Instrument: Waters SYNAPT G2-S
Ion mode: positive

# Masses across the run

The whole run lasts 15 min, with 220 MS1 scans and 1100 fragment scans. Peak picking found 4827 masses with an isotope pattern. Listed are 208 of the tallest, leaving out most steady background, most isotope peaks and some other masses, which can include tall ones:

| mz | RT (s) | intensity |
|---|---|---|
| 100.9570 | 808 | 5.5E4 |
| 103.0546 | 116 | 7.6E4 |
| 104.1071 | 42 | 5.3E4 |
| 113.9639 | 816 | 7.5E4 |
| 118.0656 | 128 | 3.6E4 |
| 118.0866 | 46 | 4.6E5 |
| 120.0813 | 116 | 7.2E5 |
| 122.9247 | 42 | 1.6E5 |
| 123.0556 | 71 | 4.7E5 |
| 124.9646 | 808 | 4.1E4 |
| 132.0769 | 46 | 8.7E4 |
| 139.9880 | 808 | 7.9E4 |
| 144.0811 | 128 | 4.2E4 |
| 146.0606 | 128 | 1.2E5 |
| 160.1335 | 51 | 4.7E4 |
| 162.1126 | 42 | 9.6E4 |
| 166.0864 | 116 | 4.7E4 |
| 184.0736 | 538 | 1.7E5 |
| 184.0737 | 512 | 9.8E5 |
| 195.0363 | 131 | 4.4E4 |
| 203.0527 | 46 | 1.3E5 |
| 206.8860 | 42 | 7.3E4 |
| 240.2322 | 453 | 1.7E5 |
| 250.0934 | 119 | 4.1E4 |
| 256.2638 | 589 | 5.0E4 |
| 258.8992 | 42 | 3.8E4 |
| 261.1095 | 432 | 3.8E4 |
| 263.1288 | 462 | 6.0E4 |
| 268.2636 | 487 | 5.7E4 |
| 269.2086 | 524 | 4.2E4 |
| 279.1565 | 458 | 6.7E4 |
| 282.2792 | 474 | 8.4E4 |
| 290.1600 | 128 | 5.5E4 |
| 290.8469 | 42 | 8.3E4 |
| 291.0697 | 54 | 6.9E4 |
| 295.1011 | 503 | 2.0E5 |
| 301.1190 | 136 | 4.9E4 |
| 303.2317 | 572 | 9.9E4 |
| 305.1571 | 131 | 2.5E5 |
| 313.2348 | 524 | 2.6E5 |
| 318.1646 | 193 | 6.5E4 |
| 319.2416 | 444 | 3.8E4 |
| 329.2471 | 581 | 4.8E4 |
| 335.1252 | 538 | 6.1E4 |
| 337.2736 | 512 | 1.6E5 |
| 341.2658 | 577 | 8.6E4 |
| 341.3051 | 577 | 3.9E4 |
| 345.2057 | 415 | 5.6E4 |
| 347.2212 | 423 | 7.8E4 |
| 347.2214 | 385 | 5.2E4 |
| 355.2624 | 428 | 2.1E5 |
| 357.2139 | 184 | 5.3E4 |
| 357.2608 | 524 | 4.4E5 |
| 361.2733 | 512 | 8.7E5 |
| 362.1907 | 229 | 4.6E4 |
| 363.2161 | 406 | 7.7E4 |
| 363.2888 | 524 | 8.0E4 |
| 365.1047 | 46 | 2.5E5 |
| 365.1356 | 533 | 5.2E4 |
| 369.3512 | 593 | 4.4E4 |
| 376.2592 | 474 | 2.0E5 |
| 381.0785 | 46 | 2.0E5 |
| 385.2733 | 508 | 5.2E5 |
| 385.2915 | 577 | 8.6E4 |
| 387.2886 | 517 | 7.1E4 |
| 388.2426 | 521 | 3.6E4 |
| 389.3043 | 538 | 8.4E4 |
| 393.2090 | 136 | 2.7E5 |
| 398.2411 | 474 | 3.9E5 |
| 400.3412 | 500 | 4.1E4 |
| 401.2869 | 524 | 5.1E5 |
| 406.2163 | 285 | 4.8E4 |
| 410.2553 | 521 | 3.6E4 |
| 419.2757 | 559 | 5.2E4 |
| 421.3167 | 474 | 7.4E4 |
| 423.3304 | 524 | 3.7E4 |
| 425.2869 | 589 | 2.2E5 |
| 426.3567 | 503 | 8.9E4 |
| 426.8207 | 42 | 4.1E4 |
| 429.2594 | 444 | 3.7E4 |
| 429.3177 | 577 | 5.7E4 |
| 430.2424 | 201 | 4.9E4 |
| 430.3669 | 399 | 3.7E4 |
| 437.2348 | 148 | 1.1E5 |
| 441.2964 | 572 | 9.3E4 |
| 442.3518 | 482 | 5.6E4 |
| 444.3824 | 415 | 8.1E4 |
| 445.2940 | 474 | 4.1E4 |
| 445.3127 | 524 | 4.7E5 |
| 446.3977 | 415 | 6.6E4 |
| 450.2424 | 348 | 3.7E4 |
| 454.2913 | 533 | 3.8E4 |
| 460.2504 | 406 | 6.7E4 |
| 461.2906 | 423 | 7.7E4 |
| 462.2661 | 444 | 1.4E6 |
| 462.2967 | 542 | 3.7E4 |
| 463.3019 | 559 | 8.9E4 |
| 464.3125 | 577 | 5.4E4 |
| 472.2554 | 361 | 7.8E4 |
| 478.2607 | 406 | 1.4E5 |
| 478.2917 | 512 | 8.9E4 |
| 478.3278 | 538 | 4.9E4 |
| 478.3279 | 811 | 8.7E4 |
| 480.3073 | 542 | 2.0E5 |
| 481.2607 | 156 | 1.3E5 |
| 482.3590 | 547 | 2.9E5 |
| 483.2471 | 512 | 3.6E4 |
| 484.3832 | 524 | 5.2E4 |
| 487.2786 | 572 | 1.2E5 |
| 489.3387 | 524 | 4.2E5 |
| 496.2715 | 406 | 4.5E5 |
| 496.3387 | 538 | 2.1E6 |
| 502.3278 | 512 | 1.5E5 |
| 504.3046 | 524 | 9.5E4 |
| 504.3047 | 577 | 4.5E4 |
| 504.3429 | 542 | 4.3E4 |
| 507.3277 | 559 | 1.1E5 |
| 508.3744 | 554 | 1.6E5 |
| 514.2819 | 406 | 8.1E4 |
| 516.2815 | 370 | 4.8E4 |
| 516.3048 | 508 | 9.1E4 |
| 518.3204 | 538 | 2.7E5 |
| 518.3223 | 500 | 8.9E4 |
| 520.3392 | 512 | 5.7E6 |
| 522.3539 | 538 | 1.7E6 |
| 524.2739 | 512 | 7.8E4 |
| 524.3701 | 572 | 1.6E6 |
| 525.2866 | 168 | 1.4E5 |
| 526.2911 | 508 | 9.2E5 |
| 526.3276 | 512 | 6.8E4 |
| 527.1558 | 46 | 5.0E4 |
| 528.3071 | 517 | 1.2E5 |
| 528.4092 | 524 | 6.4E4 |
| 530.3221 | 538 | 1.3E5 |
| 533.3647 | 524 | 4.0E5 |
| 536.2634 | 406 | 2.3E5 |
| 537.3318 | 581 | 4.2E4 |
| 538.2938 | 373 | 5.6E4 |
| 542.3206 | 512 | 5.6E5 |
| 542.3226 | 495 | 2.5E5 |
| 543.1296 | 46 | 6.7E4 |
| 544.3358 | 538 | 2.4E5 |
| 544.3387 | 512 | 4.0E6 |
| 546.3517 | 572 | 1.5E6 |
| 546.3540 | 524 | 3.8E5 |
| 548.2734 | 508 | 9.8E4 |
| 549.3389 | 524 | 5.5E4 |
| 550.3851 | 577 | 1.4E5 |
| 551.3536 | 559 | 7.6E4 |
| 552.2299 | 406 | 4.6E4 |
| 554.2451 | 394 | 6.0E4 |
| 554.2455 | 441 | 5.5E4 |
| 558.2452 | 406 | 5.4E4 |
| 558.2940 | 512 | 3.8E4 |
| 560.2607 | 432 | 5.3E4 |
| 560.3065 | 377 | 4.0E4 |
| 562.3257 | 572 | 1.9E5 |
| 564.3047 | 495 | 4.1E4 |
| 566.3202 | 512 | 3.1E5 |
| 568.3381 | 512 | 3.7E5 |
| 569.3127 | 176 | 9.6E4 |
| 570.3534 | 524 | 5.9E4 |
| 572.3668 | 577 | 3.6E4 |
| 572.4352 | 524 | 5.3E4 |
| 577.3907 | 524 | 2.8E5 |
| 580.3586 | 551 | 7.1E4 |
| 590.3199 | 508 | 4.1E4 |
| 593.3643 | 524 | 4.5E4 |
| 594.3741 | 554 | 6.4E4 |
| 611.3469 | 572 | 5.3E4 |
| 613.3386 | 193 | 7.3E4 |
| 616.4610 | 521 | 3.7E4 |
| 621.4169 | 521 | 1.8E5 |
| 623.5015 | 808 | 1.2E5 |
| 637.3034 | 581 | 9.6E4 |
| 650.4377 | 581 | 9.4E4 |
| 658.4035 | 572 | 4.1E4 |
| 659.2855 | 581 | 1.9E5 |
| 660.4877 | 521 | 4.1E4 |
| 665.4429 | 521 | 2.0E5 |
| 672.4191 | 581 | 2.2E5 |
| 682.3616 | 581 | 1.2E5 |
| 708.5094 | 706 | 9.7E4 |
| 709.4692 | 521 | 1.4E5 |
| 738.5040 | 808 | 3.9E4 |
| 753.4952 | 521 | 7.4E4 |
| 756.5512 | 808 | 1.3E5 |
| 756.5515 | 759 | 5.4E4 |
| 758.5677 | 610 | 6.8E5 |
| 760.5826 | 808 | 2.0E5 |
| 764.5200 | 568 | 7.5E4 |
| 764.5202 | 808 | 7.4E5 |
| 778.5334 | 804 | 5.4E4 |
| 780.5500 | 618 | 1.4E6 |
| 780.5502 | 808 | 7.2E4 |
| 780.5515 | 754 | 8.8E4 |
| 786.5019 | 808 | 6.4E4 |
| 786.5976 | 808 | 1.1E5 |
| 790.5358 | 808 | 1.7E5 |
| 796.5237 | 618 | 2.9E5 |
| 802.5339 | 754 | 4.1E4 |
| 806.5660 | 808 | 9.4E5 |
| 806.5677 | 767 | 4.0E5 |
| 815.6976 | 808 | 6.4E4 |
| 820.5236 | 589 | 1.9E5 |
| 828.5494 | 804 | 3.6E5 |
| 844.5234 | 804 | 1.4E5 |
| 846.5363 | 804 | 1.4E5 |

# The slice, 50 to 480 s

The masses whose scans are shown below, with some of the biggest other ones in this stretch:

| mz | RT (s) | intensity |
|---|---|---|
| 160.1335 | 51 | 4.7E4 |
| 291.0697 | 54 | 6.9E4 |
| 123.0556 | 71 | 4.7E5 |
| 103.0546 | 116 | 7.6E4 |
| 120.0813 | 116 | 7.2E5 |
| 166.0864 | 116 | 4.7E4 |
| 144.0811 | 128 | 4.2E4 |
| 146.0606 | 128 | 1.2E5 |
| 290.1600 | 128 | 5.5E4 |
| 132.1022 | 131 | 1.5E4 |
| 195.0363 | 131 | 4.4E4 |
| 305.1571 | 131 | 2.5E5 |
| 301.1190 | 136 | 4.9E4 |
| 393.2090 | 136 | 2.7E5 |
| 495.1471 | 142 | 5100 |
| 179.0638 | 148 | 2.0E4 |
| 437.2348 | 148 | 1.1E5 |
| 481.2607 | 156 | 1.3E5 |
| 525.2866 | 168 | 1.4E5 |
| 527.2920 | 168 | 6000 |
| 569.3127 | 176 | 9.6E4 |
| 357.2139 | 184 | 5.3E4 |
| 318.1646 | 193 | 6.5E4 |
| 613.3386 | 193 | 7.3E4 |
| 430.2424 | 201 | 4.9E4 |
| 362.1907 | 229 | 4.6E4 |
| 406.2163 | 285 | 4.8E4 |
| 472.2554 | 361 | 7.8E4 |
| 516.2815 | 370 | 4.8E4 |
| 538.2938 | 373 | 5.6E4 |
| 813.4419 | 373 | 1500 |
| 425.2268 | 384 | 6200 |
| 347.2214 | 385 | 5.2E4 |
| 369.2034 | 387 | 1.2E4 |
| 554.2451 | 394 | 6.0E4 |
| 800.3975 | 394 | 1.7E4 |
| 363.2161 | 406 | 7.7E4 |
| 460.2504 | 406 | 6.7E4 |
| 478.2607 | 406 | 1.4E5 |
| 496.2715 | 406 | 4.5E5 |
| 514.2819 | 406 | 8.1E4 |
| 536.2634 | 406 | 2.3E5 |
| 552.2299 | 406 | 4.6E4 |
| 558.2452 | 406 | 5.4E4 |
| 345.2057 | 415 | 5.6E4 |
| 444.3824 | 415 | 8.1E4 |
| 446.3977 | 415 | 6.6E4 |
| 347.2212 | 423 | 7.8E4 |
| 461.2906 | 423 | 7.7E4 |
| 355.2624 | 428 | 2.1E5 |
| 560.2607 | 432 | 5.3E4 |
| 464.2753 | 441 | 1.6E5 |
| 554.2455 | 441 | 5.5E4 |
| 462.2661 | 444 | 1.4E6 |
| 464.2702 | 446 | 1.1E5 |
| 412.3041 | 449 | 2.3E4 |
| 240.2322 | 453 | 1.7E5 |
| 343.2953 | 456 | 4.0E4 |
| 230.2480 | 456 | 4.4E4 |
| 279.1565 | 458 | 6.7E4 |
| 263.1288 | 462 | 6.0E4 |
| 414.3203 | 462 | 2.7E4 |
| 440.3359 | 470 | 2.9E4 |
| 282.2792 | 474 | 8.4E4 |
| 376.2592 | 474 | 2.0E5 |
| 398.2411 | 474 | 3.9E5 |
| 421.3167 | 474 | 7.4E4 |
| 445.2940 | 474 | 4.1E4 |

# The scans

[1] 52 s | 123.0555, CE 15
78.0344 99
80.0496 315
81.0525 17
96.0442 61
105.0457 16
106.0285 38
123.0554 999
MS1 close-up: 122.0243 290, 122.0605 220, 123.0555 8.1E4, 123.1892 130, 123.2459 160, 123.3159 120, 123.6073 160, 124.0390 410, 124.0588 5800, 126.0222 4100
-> Fragment formulas: 80.0496 C5H6N+, 78.0344 C5H4N+. C6H6N2O, seen as [M+H]+; assigned to Nicotinamide, NC(=O)c1cccnc1. (p = 0.91). Class: Pyridines and derivatives.
Candidates for C6H6N2O [M+H]+, with the chance of each:
- Nicotinamide, NC(=O)c1cccnc1: 91%
- something else: 9%

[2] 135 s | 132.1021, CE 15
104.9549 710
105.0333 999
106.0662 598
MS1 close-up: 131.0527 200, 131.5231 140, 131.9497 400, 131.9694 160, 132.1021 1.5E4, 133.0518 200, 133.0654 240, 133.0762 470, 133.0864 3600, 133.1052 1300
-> Ion formula probably C6H14NO2+. Some main peaks are unassigned, so the spectrum may be mixed.

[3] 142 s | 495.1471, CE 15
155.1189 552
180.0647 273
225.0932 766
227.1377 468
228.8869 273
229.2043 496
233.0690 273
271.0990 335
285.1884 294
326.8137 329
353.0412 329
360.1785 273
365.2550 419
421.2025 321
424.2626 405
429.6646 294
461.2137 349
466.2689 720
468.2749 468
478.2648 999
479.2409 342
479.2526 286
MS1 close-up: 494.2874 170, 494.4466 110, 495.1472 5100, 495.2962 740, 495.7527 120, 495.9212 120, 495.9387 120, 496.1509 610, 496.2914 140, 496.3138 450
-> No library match. No formula scored well.

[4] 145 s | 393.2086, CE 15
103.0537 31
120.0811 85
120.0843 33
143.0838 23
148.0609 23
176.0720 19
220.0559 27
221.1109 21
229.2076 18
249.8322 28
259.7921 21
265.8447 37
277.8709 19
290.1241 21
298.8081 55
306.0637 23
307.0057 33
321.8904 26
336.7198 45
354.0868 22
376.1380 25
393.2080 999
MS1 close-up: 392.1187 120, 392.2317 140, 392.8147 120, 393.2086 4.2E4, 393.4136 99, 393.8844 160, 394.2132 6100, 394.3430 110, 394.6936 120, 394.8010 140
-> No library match. No formula scored well.

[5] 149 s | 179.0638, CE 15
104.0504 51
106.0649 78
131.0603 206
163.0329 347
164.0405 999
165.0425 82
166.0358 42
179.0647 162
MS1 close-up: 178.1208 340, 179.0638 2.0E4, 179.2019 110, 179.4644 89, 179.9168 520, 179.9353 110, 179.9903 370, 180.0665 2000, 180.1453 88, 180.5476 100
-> Fragments: 163.0329 C8H7N2S+, 131.0603 C8H7N2+, 106.0649 C7H8N+, 104.0504 C7H6N+. Ion formula probably C9H11N2S+. (p = 0.50).
Candidates for C9H10N2S [M+H]+, with the chance of each:
- 6-methyl-2-methylsulfanyl-1H-benzimidazole, CSc1nc2ccc(C)cc2[nH]1: 10%
- something else: 90%

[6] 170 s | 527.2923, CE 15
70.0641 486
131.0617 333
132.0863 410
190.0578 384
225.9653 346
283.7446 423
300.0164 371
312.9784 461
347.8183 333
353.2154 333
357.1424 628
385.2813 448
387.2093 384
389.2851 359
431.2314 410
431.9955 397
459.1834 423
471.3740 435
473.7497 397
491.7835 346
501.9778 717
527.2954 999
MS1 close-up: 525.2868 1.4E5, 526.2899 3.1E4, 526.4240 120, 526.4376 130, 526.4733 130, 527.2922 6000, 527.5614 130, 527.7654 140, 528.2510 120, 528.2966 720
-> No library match. No formula scored well.

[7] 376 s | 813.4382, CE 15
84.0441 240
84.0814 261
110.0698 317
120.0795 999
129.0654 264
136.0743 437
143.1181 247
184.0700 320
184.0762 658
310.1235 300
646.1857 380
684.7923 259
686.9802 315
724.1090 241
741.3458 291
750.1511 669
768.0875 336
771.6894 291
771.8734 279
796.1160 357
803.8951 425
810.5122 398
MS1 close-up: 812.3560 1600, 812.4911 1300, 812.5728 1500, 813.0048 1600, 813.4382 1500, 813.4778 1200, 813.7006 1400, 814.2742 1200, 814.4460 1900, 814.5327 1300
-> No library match. No formula scored well. The spectrum may be mixed.

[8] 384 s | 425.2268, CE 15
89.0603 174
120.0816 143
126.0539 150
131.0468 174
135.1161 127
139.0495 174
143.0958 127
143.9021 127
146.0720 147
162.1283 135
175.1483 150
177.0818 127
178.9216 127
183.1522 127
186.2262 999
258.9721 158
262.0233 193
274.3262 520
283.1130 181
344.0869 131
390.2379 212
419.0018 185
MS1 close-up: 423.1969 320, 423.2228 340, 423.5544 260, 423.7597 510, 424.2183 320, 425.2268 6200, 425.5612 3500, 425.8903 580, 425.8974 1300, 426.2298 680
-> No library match. No formula scored well. The spectrum may be mixed.

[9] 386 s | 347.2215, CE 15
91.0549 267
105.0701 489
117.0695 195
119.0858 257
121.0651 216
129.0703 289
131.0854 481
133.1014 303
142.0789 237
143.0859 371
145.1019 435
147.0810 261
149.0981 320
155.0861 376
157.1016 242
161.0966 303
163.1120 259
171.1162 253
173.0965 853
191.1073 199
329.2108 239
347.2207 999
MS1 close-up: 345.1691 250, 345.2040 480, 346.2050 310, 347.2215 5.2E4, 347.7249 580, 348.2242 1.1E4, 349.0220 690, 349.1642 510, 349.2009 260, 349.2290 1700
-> Fragment formulas: 173.0965 C12H13O+, 145.1019 C11H13+, 131.0854 C10H11+, 105.0701 C8H9+. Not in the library, but it fragments like a known compound (CC12CC(O)C(O)CC1CCC1=C2CC(=O)C2(C)CC(=O)CC12) offset by +28.0313 = +C2H4. So [M+H]+ of C21H30O4. The link is tentative.

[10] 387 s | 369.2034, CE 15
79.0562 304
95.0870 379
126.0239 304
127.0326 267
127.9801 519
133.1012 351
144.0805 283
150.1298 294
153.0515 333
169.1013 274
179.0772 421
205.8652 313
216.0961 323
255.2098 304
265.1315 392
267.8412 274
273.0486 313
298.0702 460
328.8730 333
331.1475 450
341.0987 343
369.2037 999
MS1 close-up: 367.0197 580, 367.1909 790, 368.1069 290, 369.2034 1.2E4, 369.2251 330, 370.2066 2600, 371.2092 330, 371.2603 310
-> Ion formula C21H30NaO4+; adduct and structure open. This ion alone may not settle the call. Some main peaks are unassigned, so the spectrum may be mixed.

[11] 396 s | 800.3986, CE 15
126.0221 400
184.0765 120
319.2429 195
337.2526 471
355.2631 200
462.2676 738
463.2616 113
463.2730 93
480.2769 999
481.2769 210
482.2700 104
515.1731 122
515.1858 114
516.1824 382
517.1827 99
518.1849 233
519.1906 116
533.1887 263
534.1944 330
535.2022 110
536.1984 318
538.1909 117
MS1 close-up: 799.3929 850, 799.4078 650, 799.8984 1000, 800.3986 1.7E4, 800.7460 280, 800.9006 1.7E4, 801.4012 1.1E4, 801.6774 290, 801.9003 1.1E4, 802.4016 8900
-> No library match. No formula scored well. The spectrum may be mixed.

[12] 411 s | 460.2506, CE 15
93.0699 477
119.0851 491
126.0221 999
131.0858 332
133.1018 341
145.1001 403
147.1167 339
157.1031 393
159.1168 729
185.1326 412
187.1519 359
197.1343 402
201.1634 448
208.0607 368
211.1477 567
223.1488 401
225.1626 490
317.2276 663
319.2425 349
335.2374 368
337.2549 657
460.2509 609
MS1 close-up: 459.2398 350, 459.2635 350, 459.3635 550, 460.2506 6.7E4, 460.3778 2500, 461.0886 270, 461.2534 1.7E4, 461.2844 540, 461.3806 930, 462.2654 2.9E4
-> Ion formula C26H38NO4S+; adduct and structure open. This ion alone may not settle the call. (p = 0.96)

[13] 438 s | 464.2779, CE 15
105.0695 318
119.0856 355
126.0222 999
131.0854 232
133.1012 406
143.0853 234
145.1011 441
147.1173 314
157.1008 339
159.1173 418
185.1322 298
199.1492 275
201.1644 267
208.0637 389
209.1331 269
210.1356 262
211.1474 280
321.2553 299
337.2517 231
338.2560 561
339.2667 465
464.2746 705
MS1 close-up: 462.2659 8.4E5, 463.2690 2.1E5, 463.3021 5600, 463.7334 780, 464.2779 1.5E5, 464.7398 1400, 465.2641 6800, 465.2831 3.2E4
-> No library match. No formula scored well.

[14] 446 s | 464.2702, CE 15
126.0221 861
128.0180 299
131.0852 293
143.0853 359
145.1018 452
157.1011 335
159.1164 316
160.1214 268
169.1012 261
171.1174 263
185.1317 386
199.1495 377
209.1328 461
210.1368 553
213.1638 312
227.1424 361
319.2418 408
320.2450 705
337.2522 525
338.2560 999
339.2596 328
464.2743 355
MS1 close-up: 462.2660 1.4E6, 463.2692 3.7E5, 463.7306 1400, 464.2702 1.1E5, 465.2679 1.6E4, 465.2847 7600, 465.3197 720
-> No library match. No formula scored well.

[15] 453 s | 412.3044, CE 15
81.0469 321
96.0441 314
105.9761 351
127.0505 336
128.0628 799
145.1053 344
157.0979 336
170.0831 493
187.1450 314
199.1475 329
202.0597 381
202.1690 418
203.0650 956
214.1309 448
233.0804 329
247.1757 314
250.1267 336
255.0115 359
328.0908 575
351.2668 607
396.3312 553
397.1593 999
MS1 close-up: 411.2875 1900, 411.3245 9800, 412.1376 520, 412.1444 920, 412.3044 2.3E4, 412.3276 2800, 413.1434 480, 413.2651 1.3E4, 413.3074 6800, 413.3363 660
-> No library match. No formula scored well.

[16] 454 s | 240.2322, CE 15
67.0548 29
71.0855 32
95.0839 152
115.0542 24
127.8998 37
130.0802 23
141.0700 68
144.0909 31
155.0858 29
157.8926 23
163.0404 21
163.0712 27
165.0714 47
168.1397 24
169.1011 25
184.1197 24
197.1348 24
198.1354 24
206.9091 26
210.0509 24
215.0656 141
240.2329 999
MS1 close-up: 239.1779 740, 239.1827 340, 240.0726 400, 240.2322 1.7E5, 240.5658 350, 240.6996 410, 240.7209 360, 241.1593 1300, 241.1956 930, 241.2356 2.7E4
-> Ion formula probably C15H30NO+. Possibly formed in the source.

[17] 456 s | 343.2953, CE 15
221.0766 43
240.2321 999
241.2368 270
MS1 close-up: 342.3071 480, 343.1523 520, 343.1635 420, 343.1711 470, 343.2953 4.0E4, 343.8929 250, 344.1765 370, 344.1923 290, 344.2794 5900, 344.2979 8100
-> Ion formula C19H39N2O3+; adduct and structure open. (p = 0.99)

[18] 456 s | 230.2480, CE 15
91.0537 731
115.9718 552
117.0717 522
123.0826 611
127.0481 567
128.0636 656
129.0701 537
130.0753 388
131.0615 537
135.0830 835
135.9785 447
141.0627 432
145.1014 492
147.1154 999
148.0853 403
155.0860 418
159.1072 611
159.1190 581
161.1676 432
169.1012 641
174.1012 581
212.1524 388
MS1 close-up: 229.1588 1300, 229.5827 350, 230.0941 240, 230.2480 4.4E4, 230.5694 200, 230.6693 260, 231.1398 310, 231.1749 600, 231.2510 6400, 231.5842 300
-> Ion formula probably C14H32NO+. A better scan would help confirm this. Some main peaks are unassigned, so the spectrum may be mixed.

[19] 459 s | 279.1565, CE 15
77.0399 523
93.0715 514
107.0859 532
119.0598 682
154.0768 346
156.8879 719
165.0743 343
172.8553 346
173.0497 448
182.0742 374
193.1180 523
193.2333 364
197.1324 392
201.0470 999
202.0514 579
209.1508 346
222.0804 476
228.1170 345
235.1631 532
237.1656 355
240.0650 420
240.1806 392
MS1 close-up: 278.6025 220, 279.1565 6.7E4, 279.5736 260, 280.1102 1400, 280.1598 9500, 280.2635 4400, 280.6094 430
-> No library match. No formula scored well.

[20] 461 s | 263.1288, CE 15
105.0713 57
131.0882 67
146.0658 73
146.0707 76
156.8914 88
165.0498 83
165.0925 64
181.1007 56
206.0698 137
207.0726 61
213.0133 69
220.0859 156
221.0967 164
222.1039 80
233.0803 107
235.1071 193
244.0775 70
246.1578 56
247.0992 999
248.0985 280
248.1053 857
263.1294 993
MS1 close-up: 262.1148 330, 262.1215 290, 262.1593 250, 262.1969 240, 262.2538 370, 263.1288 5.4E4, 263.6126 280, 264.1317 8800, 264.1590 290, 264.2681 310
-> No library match. Ranked ion formulas (unconfirmed): C16H15N4+, score 0.36.

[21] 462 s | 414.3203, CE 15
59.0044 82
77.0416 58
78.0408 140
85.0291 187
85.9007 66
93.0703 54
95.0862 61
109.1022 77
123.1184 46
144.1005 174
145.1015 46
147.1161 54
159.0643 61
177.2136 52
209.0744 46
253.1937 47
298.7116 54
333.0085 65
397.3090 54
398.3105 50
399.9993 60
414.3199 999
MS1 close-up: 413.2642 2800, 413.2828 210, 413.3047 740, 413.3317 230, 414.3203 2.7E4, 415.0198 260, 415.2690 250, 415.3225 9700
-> Peaks explained: 109.1022 C8H13+, 95.0862 C7H11+, 93.0703 C7H9+, 85.0291 C4H5O2+. Ion formula probably C23H44NO5+.

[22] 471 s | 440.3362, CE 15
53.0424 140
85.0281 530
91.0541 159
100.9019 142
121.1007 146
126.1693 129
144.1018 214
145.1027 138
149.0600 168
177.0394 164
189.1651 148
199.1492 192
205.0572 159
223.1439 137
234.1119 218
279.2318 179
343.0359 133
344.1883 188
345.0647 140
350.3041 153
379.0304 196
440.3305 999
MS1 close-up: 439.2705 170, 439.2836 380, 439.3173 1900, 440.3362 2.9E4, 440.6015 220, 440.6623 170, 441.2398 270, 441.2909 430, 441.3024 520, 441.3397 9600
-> Assigned product ions: 279.2318 C18H31O2+, 234.1119 C13H16NO3+, 199.1492 C15H19+, 149.0600 C9H9O2+, 144.1018 C7H14NO2+, 85.0281 C4H5O2+. [M+H]+ of CAR 18:2;O, C25H45NO5 (rule-based lipid annotation).

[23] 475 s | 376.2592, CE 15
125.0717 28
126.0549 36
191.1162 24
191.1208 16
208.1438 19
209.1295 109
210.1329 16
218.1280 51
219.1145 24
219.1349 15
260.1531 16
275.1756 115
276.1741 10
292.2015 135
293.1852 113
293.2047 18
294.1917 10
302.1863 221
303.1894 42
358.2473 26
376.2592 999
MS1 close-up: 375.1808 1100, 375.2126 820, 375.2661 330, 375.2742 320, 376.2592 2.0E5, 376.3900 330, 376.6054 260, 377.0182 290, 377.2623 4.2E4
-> Fragment formulas: 302.1863 C17H24N3O2+, 292.2015 C16H26N3O2+. [M+H]+ of C21H33N3O3, probably CC(C)(C)C(=O)Nc1cc(NC(=O)C(C)(C)C)cc(NC(=O)C(C)(C)C)c1. (p = 0.70). Class: Benzene and substituted derivatives.
Candidates for C21H33N3O3 [M+H]+, with the chance of each:
- CC(C)(C)C(=O)Nc1cc(NC(=O)C(C)(C)C)cc(NC(=O)C(C)(C)C)c1: 70%
- something else: 30%

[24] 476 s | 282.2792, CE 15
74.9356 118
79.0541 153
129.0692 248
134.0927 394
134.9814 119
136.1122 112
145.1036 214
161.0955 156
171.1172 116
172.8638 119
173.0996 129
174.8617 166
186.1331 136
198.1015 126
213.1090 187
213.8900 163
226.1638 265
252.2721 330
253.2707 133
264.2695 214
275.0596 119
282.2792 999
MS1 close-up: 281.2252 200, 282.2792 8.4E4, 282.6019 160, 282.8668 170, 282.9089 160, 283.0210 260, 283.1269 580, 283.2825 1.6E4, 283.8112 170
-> Ion formula probably C18H36NO+. This spectrum alone may not be enough to confirm it. Some main peaks are unassigned, so the spectrum may be mixed.

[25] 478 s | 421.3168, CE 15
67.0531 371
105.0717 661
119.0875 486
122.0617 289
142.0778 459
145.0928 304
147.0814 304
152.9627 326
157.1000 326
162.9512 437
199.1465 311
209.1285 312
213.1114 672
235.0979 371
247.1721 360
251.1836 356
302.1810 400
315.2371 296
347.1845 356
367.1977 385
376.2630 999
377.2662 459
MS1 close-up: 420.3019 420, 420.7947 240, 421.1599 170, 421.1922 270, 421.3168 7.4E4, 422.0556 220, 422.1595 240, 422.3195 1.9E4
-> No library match. No formula scored well.

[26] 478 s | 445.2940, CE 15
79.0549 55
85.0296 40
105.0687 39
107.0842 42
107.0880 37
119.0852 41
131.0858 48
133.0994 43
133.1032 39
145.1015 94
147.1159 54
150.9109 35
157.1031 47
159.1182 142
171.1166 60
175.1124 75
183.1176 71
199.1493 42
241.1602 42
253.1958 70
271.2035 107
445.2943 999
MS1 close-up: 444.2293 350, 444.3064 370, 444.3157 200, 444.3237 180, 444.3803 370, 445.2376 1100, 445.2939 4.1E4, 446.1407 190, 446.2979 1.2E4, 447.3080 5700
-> Fragments: 175.1124 C12H15O+, 145.1015 C11H13+. Ion formula probably C27H41O5+.

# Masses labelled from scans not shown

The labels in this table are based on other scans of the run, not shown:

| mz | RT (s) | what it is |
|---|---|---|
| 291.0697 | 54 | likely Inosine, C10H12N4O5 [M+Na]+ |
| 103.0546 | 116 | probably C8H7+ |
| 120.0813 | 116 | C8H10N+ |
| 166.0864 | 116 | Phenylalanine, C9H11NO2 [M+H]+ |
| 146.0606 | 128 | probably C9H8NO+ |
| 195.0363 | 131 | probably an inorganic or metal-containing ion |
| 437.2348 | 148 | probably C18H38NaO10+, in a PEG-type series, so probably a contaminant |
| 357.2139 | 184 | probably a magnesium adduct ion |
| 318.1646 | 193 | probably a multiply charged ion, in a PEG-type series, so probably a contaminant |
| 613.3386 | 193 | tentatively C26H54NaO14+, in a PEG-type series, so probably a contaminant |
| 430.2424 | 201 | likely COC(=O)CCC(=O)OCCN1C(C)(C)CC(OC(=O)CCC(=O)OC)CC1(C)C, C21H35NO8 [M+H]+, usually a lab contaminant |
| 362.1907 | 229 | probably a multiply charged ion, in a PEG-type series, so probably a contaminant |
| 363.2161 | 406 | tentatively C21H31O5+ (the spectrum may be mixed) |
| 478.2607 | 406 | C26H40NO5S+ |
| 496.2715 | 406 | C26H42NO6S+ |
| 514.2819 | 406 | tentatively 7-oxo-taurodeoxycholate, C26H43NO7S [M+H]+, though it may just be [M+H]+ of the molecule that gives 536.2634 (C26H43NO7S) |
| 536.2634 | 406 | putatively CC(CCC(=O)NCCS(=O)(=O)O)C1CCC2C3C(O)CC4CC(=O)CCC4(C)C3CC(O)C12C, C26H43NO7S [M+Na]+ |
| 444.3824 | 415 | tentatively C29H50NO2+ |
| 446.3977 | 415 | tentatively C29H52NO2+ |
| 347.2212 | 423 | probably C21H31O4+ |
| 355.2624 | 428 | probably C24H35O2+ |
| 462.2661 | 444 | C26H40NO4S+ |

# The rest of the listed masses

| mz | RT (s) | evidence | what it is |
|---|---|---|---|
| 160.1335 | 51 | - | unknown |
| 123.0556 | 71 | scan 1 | Nicotinamide, C6H6N2O [M+H]+ |
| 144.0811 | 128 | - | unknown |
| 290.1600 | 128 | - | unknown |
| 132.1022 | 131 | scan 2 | tentatively C6H14NO2+ (the spectrum may be mixed) |
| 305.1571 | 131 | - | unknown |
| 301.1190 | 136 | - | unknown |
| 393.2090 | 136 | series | likely a PEG-type polymer or detergent, in a series 44.026 Da apart in neutral mass |
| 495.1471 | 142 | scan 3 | unknown |
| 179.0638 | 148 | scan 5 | tentatively C9H11N2S+ |
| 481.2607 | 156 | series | likely a PEG-type polymer or detergent, in a series 44.026 Da apart in neutral mass |
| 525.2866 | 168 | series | likely a PEG-type polymer or detergent, in a series 44.026 Da apart in neutral mass |
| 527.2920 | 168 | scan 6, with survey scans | probably an isotope peak of 525.2866 |
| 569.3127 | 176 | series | likely a PEG-type polymer or detergent, in a series 44.026 Da apart in neutral mass |
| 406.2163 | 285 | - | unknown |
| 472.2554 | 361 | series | likely a PEG-type polymer or detergent, in a series 44.026 Da apart in neutral mass |
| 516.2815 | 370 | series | likely a PEG-type polymer or detergent, in a series 44.026 Da apart in neutral mass |
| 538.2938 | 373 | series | likely a PEG-type polymer or detergent, in a series 44.026 Da apart in neutral mass |
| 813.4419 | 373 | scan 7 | unknown |
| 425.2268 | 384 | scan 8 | unknown |
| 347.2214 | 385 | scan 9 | probably C21H30O4 [M+H]+ |
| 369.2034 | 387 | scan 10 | probably C21H30NaO4+ (the spectrum may be mixed) |
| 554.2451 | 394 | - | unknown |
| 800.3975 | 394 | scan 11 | unknown |
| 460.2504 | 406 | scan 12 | probably C26H38NO4S+ |
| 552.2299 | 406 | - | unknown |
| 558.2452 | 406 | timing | probably [M+2Na-H]+ of the molecule that gives 536.2634 (C26H43NO7S) |
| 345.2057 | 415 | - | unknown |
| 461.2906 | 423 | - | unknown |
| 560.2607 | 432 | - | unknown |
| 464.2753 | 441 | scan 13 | unknown |
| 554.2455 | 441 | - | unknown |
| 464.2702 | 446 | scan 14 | unknown |
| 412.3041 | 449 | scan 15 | unknown |
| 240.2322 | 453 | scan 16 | tentatively C15H30NO+ |
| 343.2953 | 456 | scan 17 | C19H39N2O3+ |
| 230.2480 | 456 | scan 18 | tentatively C14H32NO+ (the spectrum may be mixed) |
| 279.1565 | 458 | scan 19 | unknown |
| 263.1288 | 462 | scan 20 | unknown |
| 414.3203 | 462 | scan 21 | tentatively C23H44NO5+ |
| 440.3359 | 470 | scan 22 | CAR 18:2;O, C25H45NO5 [M+H]+ |
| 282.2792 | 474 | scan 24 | tentatively C18H36NO+ (the spectrum may be mixed) |
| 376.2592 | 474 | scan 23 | likely CC(C)(C)C(=O)Nc1cc(NC(=O)C(C)(C)C)cc(NC(=O)C(C)(C)C)c1, C21H33N3O3 [M+H]+, usually a lab contaminant |
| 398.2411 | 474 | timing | probably [M+Na]+ of the molecule that gives 376.2592 (C21H33N3O3), usually a lab contaminant |
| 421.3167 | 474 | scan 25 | unknown |
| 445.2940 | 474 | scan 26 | tentatively C27H41O5+ |

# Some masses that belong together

- At 406 s, 2 masses probably come from one molecule, putatively CC(CCC(=O)NCCS(=O)(=O)O)C1CCC2C3C(O)CC4CC(=O)CCC4(C)C3CC(O)C12C (C26H43NO7S): 536.2634 [M+Na]+ and 558.2452 [M+2Na-H]+.
- At 474 s, 2 masses probably come from one molecule, likely CC(C)(C)C(=O)Nc1cc(NC(=O)C(C)(C)C)cc(NC(=O)C(C)(C)C)c1 (C21H33N3O3), usually a lab contaminant: 376.2592 [M+H]+ and 398.2411 [M+Na]+.